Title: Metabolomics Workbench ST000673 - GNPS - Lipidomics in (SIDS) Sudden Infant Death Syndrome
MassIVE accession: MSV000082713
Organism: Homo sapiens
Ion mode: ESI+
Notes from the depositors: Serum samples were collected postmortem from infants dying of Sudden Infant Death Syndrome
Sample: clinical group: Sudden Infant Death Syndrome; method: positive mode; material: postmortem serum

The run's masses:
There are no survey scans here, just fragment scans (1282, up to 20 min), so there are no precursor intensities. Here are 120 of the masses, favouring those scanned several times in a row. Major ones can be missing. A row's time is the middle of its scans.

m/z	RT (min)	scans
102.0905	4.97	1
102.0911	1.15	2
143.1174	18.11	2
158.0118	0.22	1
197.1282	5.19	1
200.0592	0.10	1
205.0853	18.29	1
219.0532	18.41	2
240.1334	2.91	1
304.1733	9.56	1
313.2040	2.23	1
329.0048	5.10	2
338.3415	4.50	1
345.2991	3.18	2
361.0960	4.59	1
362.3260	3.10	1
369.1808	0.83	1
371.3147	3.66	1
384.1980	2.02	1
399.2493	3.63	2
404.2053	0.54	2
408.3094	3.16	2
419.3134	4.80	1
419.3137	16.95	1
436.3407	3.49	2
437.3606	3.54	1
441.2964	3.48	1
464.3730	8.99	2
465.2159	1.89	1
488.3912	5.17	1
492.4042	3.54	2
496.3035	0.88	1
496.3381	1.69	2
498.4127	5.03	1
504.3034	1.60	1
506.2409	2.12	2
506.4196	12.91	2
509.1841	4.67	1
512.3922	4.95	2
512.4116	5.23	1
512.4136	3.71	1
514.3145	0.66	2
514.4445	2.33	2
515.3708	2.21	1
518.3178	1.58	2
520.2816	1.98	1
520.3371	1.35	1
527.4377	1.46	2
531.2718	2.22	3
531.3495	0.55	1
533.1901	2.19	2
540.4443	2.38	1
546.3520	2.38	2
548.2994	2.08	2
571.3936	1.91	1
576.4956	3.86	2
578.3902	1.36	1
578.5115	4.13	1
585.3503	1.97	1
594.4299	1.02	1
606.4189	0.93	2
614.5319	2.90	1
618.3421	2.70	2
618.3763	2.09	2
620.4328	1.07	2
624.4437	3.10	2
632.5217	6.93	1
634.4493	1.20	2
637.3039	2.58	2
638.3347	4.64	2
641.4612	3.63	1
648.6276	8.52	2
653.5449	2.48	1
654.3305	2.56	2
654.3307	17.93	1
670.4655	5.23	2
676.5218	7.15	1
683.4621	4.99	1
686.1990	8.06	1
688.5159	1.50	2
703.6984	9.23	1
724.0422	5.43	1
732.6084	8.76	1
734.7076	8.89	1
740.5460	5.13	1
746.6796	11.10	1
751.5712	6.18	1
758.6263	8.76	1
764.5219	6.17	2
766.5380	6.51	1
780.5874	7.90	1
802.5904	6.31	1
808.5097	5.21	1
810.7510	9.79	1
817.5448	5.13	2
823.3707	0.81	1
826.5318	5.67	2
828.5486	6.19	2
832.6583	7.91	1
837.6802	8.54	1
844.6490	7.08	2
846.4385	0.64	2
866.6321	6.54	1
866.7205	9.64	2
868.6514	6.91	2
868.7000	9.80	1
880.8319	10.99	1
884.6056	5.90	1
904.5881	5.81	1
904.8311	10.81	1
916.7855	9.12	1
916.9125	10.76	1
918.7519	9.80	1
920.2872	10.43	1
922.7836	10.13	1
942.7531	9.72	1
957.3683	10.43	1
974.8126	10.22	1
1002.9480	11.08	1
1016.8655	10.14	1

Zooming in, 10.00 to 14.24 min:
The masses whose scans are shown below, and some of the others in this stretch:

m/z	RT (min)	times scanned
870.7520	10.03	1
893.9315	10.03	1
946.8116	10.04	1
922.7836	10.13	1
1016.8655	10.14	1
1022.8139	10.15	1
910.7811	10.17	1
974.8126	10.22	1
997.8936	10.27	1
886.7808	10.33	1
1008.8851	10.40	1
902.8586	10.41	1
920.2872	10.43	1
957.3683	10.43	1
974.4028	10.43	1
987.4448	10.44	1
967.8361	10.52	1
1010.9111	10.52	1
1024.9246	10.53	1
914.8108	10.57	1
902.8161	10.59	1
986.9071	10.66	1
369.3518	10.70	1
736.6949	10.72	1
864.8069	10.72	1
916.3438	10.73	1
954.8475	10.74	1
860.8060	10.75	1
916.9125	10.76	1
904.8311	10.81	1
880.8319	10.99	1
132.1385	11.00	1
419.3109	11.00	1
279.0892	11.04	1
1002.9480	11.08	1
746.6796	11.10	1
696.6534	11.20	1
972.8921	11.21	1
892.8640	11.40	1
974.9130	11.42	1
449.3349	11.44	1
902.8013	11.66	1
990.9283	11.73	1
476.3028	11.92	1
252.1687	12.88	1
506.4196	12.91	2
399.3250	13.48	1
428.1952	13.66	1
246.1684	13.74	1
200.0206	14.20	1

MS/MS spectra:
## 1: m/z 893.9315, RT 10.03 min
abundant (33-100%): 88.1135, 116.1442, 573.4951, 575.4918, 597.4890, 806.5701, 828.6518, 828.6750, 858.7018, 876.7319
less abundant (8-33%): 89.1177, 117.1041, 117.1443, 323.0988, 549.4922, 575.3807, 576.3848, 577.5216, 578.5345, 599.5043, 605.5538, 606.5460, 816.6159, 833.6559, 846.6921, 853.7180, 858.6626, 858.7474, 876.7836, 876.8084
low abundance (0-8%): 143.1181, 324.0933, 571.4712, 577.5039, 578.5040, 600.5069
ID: Small ions: 143.1181 C7H15N2O+, 116.1442 C7H18N+. Formula: undetermined. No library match.

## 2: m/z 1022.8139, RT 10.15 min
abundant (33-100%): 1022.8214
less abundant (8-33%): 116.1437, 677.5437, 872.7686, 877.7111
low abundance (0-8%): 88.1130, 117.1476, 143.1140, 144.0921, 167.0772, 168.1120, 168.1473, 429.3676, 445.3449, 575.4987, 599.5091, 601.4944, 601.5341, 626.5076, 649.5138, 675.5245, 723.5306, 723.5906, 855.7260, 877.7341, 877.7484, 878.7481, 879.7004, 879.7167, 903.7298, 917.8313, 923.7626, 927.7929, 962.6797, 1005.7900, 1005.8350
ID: Tentative composition C67H108NO6+. (p = 0.76) Likely class: Glycerolipids.

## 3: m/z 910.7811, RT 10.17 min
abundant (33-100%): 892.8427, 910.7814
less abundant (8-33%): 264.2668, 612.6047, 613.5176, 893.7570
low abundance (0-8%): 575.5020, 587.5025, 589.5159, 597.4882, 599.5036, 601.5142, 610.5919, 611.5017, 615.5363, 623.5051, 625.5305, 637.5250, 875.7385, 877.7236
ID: Losses from the precursor: NH3 to 893.7570. The ion is C58H104NO6+.

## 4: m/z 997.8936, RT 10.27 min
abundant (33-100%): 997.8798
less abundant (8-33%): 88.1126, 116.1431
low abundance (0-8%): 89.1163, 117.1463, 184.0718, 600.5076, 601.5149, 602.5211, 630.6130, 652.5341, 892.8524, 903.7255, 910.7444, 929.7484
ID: Small ions: 116.1431 C7H18N+, 88.1126 C5H14N+. Formula: undetermined. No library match.

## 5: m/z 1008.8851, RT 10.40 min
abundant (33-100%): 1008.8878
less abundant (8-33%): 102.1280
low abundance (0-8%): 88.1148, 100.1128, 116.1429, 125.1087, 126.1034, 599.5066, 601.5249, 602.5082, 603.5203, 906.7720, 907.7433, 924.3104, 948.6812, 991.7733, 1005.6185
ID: Small ions: 116.1429 C7H18N+, 102.1280 C6H16N+, 100.1128 C6H14N+. Formula: undetermined. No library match.

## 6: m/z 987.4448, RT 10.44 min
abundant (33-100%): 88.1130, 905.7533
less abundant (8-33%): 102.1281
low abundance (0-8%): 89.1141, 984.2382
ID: Small ions: 102.1281 C6H16N+, 88.1130 C5H14N+. Formula: undetermined. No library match.

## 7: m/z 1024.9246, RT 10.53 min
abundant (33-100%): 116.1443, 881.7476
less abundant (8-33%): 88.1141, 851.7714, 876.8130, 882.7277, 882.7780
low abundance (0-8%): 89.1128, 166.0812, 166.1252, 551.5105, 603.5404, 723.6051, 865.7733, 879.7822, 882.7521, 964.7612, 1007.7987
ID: Tentative composition C66H122NO6+.

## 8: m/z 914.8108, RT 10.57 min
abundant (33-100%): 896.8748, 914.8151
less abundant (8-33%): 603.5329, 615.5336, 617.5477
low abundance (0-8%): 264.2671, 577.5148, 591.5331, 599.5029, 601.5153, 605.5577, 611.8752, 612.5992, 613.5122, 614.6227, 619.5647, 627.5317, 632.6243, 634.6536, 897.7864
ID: Losses from the precursor: NH3 to 897.7864. The ion is C58H108NO6+.

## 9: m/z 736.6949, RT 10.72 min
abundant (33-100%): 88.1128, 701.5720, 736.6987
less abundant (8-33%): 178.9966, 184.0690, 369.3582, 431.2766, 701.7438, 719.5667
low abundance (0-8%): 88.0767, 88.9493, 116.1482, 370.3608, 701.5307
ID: Tentative composition C50H90NO2+.

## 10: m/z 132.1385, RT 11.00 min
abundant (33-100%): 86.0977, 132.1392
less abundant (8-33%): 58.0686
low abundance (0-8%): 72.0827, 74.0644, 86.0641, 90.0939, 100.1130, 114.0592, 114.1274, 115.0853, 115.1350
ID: Losses from the precursor: C2H6O to 86.0977. Tentative composition C7H18NO+. This spectrum alone may not be enough to confirm it.

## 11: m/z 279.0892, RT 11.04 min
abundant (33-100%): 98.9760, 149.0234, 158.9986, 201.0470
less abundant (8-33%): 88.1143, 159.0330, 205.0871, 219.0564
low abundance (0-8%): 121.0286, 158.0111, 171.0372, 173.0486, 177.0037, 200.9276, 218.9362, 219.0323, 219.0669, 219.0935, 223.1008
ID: Likely metal adduct ion. (p = 0.56)

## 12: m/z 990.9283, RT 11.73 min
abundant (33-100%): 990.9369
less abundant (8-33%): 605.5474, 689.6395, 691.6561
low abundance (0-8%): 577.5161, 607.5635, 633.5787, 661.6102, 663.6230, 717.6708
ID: Tentative composition C63H122NO6+. The selected precursor is its M+2 isotope peak. (p = 0.76)

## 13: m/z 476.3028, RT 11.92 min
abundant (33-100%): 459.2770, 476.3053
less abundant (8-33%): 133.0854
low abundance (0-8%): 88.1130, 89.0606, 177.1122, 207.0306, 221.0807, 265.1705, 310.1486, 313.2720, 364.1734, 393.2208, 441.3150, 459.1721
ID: Losses from the precursor: NH3 to 459.2770. Small ions: 89.0606 C4H9O2+, 88.1130 C5H14N+. Formula: undetermined. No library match.

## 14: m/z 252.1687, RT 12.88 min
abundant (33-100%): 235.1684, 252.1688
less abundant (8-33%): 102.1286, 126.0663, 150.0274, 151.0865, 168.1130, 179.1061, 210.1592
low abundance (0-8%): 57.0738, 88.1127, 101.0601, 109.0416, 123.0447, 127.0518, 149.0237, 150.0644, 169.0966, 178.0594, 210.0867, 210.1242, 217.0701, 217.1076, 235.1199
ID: Losses from the precursor: C2H2O to 210.1592. Small ions: 102.1286 C6H16N+, 101.0601 C5H9O2+, 88.1127 C5H14N+. Ranked ion formulas (unconfirmed): C13H22N3O2+ 0.11. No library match.

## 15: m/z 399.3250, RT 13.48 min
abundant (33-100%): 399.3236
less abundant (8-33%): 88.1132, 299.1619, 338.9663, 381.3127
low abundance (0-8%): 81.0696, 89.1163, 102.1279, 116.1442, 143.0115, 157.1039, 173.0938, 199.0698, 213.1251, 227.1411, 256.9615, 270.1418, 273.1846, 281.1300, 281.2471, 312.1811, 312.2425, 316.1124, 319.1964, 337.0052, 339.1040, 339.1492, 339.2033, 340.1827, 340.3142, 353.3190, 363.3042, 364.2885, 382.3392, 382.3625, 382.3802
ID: Losses from the precursor: 2 H2O to 363.3042. Tentative composition C27H43O2+.

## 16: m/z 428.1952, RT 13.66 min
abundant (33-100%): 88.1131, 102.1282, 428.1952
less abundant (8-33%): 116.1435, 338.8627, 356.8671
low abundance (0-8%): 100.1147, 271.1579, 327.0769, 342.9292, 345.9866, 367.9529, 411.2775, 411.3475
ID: Small ions: 116.1435 C7H18N+, 102.1282 C6H16N+. Formula: undetermined. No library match.

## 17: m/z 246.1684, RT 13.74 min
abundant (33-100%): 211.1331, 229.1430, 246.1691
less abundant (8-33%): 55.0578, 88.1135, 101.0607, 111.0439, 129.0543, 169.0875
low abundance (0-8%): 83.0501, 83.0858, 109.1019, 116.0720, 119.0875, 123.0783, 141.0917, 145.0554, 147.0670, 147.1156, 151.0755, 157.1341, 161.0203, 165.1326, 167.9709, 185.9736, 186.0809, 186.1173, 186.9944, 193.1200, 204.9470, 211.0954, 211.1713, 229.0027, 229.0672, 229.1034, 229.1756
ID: Losses from the precursor: NH3 to 229.1430. Small ions: 83.0858 C6H11+. Ranked ion formulas (unconfirmed): C12H24NO4+ 0.78. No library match.

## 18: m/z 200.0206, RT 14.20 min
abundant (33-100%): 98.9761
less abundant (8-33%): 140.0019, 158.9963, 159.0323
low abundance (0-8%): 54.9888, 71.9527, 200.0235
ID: Likely calcium adduct ion: CaC6H10NO4+. (p = 0.80)

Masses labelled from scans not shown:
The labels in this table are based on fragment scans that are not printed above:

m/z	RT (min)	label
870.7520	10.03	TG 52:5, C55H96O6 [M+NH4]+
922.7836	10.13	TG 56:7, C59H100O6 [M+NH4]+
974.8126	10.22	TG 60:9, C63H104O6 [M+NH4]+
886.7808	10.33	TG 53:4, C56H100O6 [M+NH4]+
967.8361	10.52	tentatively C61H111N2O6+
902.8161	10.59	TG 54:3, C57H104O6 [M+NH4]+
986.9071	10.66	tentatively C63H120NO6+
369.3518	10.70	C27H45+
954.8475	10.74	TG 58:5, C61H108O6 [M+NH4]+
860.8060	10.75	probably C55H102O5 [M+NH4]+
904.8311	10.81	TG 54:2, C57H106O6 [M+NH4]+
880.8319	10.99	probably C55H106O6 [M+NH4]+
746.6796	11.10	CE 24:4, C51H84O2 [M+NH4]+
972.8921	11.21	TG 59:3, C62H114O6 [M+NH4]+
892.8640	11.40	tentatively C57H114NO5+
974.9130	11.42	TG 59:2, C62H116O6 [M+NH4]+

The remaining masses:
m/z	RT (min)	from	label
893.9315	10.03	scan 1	unassigned
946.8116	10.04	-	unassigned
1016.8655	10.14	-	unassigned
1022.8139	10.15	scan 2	tentatively C67H108NO6+
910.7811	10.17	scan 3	probably C58H104NO6+
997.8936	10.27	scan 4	unassigned
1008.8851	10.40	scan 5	unassigned
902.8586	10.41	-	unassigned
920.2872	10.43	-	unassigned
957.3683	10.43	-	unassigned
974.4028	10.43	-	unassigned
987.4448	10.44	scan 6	unassigned
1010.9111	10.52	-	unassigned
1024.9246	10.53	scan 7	tentatively C66H122NO6+
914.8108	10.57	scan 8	probably C58H108NO6+
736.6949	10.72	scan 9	tentatively C50H90NO2+
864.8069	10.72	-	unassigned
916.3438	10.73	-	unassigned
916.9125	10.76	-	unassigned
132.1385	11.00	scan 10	tentatively C7H18NO+
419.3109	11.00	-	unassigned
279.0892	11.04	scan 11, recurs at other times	probably a metal adduct ion (perhaps background, or a peak's tail)
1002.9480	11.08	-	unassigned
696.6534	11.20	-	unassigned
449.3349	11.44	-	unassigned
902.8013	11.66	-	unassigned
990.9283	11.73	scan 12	perhaps an isotope peak of C63H122NO6+
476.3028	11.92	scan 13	unassigned
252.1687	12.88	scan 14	unassigned
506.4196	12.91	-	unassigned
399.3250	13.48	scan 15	tentatively C27H43O2+
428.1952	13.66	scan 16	unassigned
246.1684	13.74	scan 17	unassigned
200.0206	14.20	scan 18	probably a calcium adduct ion